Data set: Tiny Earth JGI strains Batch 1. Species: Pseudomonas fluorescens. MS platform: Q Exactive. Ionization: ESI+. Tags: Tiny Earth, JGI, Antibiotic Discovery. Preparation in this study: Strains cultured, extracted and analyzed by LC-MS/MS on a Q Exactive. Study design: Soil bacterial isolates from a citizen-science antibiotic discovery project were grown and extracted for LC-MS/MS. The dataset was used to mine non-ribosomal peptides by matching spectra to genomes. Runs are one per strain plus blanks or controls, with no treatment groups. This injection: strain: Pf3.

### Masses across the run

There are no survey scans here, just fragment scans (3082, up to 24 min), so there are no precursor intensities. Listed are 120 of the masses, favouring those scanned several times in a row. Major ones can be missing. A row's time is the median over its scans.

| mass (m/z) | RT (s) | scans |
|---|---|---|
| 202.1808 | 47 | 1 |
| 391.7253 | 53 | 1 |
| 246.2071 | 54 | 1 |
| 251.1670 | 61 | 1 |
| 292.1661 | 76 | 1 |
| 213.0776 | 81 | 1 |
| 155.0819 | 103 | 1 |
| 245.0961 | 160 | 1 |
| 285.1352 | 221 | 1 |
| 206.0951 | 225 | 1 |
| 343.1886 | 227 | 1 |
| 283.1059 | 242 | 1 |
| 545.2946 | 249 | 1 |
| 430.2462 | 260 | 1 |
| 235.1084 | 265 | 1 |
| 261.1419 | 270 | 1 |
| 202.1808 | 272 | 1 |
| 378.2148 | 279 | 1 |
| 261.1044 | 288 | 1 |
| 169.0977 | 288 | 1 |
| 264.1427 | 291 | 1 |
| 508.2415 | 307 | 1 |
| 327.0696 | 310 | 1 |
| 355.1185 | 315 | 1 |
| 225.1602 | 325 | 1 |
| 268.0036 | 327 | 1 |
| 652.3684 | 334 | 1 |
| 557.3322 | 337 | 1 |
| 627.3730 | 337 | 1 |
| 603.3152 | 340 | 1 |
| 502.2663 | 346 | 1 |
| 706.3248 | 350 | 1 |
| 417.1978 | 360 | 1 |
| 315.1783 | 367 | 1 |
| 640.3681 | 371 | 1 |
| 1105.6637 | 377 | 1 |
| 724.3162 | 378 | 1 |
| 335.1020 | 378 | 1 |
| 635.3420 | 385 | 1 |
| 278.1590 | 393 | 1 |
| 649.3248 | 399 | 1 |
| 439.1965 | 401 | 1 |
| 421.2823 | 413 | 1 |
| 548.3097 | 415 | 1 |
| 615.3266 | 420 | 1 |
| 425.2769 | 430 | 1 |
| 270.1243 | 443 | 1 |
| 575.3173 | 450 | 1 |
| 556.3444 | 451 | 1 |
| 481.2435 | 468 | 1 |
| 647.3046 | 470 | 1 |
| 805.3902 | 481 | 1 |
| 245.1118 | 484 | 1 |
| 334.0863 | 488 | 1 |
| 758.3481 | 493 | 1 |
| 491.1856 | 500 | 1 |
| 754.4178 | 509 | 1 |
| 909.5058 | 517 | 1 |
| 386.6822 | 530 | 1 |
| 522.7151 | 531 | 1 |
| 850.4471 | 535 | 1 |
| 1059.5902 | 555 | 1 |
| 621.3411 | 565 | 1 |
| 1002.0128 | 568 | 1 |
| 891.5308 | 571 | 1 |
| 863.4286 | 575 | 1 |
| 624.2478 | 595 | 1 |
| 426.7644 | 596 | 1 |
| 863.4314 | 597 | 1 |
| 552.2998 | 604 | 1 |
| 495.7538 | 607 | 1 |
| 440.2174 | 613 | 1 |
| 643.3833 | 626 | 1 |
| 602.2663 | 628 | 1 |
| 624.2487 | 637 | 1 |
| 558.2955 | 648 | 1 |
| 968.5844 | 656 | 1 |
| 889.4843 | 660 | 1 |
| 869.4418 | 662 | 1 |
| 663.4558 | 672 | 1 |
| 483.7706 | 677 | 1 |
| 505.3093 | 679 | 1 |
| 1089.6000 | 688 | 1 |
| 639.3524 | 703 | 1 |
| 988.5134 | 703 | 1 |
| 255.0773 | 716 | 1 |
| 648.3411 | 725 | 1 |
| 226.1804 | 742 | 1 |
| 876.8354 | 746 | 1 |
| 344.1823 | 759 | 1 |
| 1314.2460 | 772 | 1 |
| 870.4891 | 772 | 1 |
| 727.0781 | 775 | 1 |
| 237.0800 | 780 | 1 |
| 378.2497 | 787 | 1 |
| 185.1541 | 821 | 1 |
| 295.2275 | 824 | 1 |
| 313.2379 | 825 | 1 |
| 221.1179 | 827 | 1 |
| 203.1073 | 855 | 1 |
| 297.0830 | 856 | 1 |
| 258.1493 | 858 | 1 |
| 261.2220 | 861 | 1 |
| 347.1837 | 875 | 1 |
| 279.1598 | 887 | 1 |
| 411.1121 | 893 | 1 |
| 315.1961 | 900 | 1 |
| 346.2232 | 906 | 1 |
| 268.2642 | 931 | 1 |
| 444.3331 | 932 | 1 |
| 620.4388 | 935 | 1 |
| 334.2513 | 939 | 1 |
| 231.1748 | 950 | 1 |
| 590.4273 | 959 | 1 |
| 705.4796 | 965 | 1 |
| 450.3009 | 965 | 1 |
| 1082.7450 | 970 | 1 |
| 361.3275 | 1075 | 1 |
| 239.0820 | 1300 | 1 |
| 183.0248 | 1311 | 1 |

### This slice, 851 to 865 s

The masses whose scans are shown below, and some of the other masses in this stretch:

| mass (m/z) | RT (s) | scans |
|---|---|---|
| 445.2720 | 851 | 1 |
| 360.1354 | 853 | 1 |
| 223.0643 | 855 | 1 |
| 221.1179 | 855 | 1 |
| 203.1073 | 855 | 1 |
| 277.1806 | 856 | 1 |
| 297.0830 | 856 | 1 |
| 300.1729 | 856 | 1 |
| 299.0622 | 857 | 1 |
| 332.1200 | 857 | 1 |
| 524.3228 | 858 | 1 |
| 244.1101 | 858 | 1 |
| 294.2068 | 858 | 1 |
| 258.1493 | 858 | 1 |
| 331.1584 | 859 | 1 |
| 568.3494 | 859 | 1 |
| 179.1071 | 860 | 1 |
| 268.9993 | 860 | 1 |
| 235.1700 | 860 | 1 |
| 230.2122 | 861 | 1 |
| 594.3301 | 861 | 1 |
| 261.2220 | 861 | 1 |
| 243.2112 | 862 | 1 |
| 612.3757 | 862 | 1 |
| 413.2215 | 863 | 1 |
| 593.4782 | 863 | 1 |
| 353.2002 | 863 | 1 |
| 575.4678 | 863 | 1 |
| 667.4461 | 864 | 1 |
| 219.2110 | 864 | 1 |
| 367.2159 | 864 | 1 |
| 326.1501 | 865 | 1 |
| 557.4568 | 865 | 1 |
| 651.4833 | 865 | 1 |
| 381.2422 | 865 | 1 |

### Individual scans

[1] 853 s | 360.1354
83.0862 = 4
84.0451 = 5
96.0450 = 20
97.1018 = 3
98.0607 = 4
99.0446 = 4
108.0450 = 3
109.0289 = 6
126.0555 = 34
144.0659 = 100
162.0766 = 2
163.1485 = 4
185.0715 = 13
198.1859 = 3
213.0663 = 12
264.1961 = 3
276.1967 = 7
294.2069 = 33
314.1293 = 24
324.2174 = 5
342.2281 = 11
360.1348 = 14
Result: Likely formula C21H17N3O3 ([M+H]+, ion C21H18N3O3+).
Ranked candidates for C21H17N3O3 [M+H]+:
- 44% O=C(NC(Cc1ccccc1)C(=O)O)c1nccc2c1[nH]c1ccccc12
- 7% O=C(NC(Cc1ccccc1)C(=O)O)c1cc2c(cn1)[nH]c1ccccc12
- 49% not listed
Assigned peaks:
- 360.1348 = precursor
- 314.1293 = C20H16N3O+ (CH2O2 lost)
- 213.0663 = C12H9N2O2+
- 185.0715 = C11H9N2O+
- 144.0659 = C6H10NO3+
- 126.0555 = C6H8NO2+
- 109.0289 = C6H5O2+
- 99.0446 = C5H7O2+
- 96.0450 = C5H6NO+
- 84.0451 = C4H6NO+

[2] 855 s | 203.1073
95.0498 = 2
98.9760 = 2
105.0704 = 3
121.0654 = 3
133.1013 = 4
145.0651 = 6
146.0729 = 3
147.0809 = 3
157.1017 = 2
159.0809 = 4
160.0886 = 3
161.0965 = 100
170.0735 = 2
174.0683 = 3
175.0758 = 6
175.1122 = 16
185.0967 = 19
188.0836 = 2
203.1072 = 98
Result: Composition C13H15O2+; not identified further.
Assigned peaks:
- 203.1072 = precursor
- 185.0967 = C13H13O+ (H2O lost)
- 175.1122 = C12H15O+ (CO lost)
- 175.0758 = C11H11O2+ (C2H4 lost)
- 161.0965 = C11H13O+ (C2H2O lost)
- 145.0651 = C10H9O+ (C3H6O lost)
- 133.1013 = C10H13+ (C3H2O2 lost)

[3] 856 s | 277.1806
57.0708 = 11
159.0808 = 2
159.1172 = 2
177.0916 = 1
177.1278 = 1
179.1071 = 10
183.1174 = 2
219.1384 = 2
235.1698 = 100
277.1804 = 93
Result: Composition C17H25O3+; not identified further.
Assigned peaks:
- 277.1804 = precursor
- 235.1698 = C15H23O2+ (C2H2O lost)
- 179.1071 = C11H15O2+ (C6H10O lost)
- 57.0708 = C4H9+

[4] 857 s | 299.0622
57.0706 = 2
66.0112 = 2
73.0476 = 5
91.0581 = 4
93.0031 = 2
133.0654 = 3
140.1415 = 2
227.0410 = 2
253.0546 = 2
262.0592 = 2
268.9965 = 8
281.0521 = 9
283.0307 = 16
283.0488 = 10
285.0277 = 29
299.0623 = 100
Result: Reads as metal adduct ion.

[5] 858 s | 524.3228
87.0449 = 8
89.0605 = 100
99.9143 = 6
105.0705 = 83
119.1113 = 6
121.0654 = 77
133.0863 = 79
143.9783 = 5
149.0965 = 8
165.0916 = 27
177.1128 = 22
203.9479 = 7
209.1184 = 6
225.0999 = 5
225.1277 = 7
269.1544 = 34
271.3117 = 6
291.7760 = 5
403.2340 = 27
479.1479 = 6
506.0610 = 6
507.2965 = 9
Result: Tentative composition C28H46NO8+.
Assigned peaks:
- 507.2965 = C28H43O8+ (NH3 lost)
- 403.2340 = C20H35O8+
- 269.1544 = C18H21O2+
- 225.1277 = C16H17O+
- 209.1184 = C12H17O3+
- 165.0916 = C10H13O2+
- 149.0965 = C10H13O+
- 121.0654 = C8H9O+
- 105.0705 = C8H9+
- 87.0449 = C4H7O2+

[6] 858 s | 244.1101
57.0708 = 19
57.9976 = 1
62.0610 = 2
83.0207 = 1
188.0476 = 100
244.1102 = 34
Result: Neutral losses: C4H8 to 188.0476. Formula candidates: C11H19NO3P+, score 0.24.

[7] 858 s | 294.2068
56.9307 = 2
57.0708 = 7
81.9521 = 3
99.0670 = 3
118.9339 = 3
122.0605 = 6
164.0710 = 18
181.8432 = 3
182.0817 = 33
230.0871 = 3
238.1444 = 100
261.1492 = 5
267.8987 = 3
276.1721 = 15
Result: Likely formula C17H27NO3 ([M+H]+, ion C17H28NO3+).
Assigned peaks:
- 276.1721 = C17H24O3+•
- 238.1444 = C13H20NO3+ (C4H8 lost)
- 182.0817 = C9H12NO3+
- 164.0710 = C9H10NO2+
- 122.0605 = C7H8NO+
- 57.0708 = C4H9+

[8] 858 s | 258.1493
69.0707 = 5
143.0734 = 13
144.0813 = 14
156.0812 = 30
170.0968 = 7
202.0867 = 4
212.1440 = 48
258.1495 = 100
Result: Likely formula C16H19NO2 ([M+H]+, ion C16H20NO2+). Likely class: Carboxylic acids and derivatives.
Ranked candidates for C16H19NO2 [M+H]+:
- 16% 4-methyl-2-(naphthalen-2-ylamino)pentanoic acid, CC(C)CC(Nc1ccc2ccccc2c1)C(=O)O
- 84% not listed
Assigned peaks:
- 258.1495 = precursor
- 212.1440 = C15H18N+ (CH2O2 lost)
- 202.0867 = C12H12NO2+ (C4H8 lost)
- 170.0968 = C12H12N+ (C4H8O2 lost)
- 156.0812 = C11H10N+
- 144.0813 = C10H10N+
- 143.0734 = C10H9N+•
- 69.0707 = C5H9+

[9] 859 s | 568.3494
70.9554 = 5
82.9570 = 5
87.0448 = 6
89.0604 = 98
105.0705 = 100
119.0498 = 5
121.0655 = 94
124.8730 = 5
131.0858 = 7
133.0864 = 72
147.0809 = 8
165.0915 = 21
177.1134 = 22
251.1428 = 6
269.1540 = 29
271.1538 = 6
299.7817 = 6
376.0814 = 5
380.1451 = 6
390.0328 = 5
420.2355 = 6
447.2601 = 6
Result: Likely formula C30H46O9 ([M+NH4]+, ion C30H50NO9+).
Ranked candidates for C30H46O9 [M+NH4]+:
- 10% CC(c1ccccc1)c1ccc(OCCOCCOCCOCCOCCOCCOCCOCCO)cc1 (in silico)
- 90% not listed
Assigned peaks:
- 447.2601 = C22H39O9+
- 269.1540 = C18H21O2+
- 177.1134 = C8H17O4+
- 165.0915 = C10H13O2+
- 147.0809 = C10H11O+
- 133.0864 = C6H13O3+
- 131.0858 = C10H11+
- 121.0655 = C8H9O+
- 119.0498 = C8H7O+
- 105.0705 = C8H9+
- 89.0604 = C4H9O2+
- 87.0448 = C4H7O2+

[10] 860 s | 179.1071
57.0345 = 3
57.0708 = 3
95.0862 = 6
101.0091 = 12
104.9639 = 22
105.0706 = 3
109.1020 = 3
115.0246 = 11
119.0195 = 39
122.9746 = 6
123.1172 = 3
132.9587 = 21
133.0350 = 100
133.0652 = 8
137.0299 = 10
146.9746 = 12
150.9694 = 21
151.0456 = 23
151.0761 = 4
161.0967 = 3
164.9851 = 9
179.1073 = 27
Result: Tentative composition C11H15O2+. May be an in-source fragment. Much of the strong signal is not assigned to this ion.

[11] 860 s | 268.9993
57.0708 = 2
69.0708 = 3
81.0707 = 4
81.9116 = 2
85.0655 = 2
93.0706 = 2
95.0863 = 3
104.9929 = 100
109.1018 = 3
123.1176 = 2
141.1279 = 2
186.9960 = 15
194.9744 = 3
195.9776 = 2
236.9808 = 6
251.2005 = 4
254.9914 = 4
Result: Likely salt cluster ion: C6H9O6Na4+.

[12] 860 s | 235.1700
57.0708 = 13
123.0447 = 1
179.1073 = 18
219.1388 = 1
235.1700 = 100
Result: Likely 3,5-Ditert-butyl-4-hydroxybenzaldehyde, CC(C)(C)c1cc(C=O)cc(C(C)(C)C)c1O (C15H22O2, [M+H]+).
Ranked candidates for C15H22O2 [M+H]+:
- 88% 3,5-Ditert-butyl-4-hydroxybenzaldehyde, CC(C)(C)c1cc(C=O)cc(C(C)(C)C)c1O
- 6% 3,5-Di-tert-butylsalicylaldehyde, CC(C)(C)c1cc(C=O)c(O)c(C(C)(C)C)c1
- 6% not listed
Assigned peaks:
- 235.1700 = precursor
- 179.1073 = C11H15O2+ (*c1cc(C=O)cc(C(C)(C)C)c1O)
- 123.0447 = C7H7O2+
- 57.0708 = C4H9+ (*C(C)(C)C)

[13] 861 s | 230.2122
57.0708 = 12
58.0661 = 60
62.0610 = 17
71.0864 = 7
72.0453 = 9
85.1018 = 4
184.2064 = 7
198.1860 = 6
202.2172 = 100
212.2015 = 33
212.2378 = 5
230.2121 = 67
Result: Likely formula C13H27NO2 ([M+H]+, ion C13H28NO2+).
Assigned peaks:
- 230.2121 = precursor
- 212.2015 = C13H26NO+ (H2O lost)
- 202.2172 = C12H28NO+ (CO lost)
- 198.1860 = C12H24NO+ (CH4O lost)
- 184.2064 = C12H26N+ (CH2O2 lost)
- 72.0453 = C3H6NO+
- 71.0864 = C5H11+
- 62.0610 = C2H8NO+
- 58.0661 = C3H8N+
- 57.0708 = C4H9+

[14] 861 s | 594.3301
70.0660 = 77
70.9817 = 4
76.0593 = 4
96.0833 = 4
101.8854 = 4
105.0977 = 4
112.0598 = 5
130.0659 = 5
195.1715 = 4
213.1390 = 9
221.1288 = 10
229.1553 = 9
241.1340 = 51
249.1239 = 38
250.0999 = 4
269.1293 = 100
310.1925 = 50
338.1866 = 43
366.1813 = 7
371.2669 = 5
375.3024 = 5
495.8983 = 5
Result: Likely formula C32H43N5O6 ([M+H]+, ion C32H44N5O6+).
Assigned peaks:
- 375.3024 = C23H39N2O2+
- 371.2669 = C18H35N4O4+
- 338.1866 = C20H24N3O2+
- 310.1925 = C19H24N3O+
- 269.1293 = C16H17N2O2+
- 249.1239 = C13H17N2O3+
- 241.1340 = C15H17N2O+
- 229.1553 = C11H21N2O3+
- 221.1288 = C12H17N2O2+
- 213.1390 = C14H17N2+
- 130.0659 = C9H8N+
- 70.0660 = C4H8N+

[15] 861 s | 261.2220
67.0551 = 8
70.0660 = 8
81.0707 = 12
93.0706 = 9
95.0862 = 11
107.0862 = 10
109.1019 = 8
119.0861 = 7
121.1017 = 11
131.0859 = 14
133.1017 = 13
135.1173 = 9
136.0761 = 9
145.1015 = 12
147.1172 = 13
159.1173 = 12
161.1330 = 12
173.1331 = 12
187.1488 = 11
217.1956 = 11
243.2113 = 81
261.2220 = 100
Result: A weak lead: FA 18:3, C18H30O2, [M+H-H2O]+.
Assigned peaks:
- 261.2220 = precursor
- 243.2113 = C18H27+ (H2O lost)
- 217.1956 = C16H25+ (C2H4O lost)
- 187.1488 = C14H19+ (C4H10O lost)
- 173.1331 = C13H17+ (C5H12O lost)
- 161.1330 = C12H17+
- 159.1173 = C12H15+
- 147.1172 = C11H15+
- 145.1015 = C11H13+
- 135.1173 = C10H15+
- 133.1017 = C10H13+
- 131.0859 = C10H11+
- 121.1017 = C9H13+
- 119.0861 = C9H11+
- 109.1019 = C8H13+
- 107.0862 = C8H11+
- 95.0862 = C7H11+
- 93.0706 = C7H9+
- 81.0707 = C6H9+
- 67.0551 = C5H7+

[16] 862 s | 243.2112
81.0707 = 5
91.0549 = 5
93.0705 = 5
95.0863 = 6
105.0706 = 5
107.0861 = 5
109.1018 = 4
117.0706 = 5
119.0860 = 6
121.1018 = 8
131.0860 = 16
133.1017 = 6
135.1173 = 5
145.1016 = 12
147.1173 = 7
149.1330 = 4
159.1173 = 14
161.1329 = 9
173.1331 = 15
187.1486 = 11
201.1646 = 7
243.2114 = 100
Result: Elutes with scan 15, and together they fit one molecule, C18H30O2, as [M+H-H2O]+ there and [M+H-2H2O]+ here. That would make the ion C18H27+.
Assigned peaks:
- 243.2114 = precursor
- 201.1646 = C15H21+ (C3H6 lost)
- 187.1486 = C14H19+ (C4H8 lost)
- 173.1331 = C13H17+ (C5H10 lost)
- 161.1329 = C12H17+ (C6H10 lost)
- 159.1173 = C12H15+ (C6H12 lost)
- 149.1330 = C11H17+ (C7H10 lost)
- 147.1173 = C11H15+ (C7H12 lost)
- 145.1016 = C11H13+ (C7H14 lost)
- 135.1173 = C10H15+
- 133.1017 = C10H13+
- 131.0860 = C10H11+
- 121.1018 = C9H13+
- 119.0860 = C9H11+
- 117.0706 = C9H9+
- 109.1018 = C8H13+
- 107.0861 = C8H11+
- 105.0706 = C8H9+
- 95.0863 = C7H11+
- 93.0705 = C7H9+
- 91.0549 = C7H7+
- 81.0707 = C6H9+

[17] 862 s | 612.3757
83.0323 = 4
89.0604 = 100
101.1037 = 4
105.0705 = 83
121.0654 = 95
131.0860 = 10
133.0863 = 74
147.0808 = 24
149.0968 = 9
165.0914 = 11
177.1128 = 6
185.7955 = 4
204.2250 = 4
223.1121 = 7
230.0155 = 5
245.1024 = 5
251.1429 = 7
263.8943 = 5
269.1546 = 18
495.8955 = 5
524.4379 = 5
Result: Likely formula C32H50O10 ([M+NH4]+, ion C32H54NO10+).
Ranked candidates for C32H50O10 [M+NH4]+:
- 9% CC(c1ccccc1)c1ccc(OCCOCCOCCOCCOCCOCCOCCOCCOCCO)cc1 (in silico)
- 3% OCCOCCOCCOCCOCCOCCOCCOCCOCCOc1ccccc1CCc1ccccc1 (in silico)
- 88% not listed
Assigned peaks:
- 269.1546 = C18H21O2+
- 245.1024 = C11H17O6+
- 230.0155 = C4H8NO10+
- 223.1121 = C16H15O+
- 177.1128 = C8H17O4+
- 165.0914 = C10H13O2+
- 149.0968 = C10H13O+
- 147.0808 = C10H11O+
- 133.0863 = C6H13O3+
- 131.0860 = C10H11+
- 121.0654 = C8H9O+
- 105.0705 = C8H9+
- 89.0604 = C4H9O2+

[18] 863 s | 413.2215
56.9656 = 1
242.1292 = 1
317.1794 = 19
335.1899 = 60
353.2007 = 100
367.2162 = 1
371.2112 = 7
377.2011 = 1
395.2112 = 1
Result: Neutral losses: C2H4O2 to 353.2007. Formula candidates: C18H37O8S+, score 0.22; C21H34ClN2O4+, score 0.17; C20H34N2O5P+, score 0.08.

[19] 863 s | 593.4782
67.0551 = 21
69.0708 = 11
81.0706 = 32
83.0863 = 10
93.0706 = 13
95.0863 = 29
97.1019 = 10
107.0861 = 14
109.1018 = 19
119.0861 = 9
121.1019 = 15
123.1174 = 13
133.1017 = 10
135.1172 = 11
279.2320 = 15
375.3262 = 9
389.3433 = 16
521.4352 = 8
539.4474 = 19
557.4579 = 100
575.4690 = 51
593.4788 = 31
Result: Composition C36H65O6+; not identified further.
Assigned peaks:
- 593.4788 = precursor
- 575.4690 = C36H63O5+ (H2O lost)
- 557.4579 = C36H61O4+ (2 H2O lost)
- 539.4474 = C36H59O3+ (3 H2O lost)
- 389.3433 = C26H45O2+
- 375.3262 = C25H43O2+
- 279.2320 = C18H31O2+
- 135.1172 = C10H15+
- 133.1017 = C10H13+
- 123.1174 = C9H15+
- 121.1019 = C9H13+
- 119.0861 = C9H11+
- 109.1018 = C8H13+
- 107.0861 = C8H11+
- 97.1019 = C7H13+
- 95.0863 = C7H11+
- 93.0706 = C7H9+
- 83.0863 = C6H11+
- 81.0706 = C6H9+
- 69.0708 = C5H9+
- 67.0551 = C5H7+

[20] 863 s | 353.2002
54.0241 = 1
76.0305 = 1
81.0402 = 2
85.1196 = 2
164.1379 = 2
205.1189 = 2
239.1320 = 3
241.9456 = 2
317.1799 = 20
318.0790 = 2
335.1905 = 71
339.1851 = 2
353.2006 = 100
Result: Neutral losses: H2O to 335.1905, 2 H2O to 317.1799. Formula candidates: C19H30ClN2O2+, score 0.42; C16H33O6S+, score 0.21.

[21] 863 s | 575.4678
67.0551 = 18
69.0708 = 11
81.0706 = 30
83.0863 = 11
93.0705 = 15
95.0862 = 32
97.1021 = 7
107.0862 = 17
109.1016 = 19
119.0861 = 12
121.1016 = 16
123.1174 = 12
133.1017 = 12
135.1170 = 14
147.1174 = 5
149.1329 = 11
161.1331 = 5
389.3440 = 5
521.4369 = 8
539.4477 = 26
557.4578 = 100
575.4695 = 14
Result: Tentative composition C36H63O5+. Likely class: Glycerolipids.
Assigned peaks:
- 575.4695 = precursor
- 557.4578 = C36H61O4+ (H2O lost)
- 539.4477 = C36H59O3+ (2 H2O lost)
- 521.4369 = C36H57O2+ (3 H2O lost)
- 389.3440 = C26H45O2+
- 161.1331 = C12H17+
- 149.1329 = C11H17+
- 147.1174 = C11H15+
- 135.1170 = C10H15+
- 133.1017 = C10H13+
- 123.1174 = C9H15+
- 121.1016 = C9H13+
- 119.0861 = C9H11+
- 109.1016 = C8H13+
- 107.0862 = C8H11+
- 97.1021 = C7H13+
- 95.0862 = C7H11+
- 93.0705 = C7H9+
- 83.0863 = C6H11+
- 81.0706 = C6H9+
- 69.0708 = C5H9+
- 67.0551 = C5H7+

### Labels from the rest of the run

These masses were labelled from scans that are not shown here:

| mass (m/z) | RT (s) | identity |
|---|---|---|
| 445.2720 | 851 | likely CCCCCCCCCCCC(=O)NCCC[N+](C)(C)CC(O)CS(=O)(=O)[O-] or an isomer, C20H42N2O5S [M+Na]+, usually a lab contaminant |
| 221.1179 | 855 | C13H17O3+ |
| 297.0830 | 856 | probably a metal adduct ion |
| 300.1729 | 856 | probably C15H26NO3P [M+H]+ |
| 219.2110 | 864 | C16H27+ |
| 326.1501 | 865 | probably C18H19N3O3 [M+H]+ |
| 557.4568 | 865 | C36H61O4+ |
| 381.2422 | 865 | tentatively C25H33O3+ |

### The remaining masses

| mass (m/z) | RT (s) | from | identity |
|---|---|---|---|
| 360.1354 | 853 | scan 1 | probably C21H17N3O3 [M+H]+ |
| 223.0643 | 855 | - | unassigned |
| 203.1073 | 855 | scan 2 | C13H15O2+ |
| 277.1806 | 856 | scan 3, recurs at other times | C17H25O3+ (perhaps background, or a peak's tail) |
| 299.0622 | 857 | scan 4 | probably a metal adduct ion |
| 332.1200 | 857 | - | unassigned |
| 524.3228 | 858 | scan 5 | tentatively C28H46NO8+ |
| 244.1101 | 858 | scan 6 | unassigned |
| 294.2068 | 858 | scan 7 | probably C17H27NO3 [M+H]+ |
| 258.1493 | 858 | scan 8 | probably C16H19NO2 [M+H]+ |
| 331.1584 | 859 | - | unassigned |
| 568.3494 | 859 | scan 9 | probably C30H46O9 [M+NH4]+ |
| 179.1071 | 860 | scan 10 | tentatively C11H15O2+ (the spectrum may be mixed) |
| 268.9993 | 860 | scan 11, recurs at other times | probably a salt cluster ion (perhaps background, or a peak's tail) |
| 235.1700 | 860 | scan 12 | likely 3,5-Ditert-butyl-4-hydroxybenzaldehyde, C15H22O2 [M+H]+, usually a lab contaminant |
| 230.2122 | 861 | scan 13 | probably C13H27NO2 [M+H]+ |
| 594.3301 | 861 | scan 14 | probably C32H43N5O6 [M+H]+ |
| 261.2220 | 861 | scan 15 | tentatively FA 18:3, C18H30O2 [M+H-H2O]+ |
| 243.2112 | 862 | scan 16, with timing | probably [M+H-2H2O]+ of the molecule that gives 261.2220 (tentatively FA 18:3) |
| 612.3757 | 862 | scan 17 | probably C32H50O10 [M+NH4]+ |
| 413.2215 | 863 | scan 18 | unassigned |
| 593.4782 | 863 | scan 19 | C36H65O6+ |
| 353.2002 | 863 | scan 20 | unassigned |
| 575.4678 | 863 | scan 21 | tentatively C36H63O5+ |
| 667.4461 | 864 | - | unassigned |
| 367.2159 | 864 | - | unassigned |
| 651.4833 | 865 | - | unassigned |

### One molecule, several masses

- At 861 s, 2 masses probably come from one molecule, tentatively FA 18:3 (C18H30O2): 261.2220 [M+H-H2O]+ and 243.2112 [M+H-2H2O]+.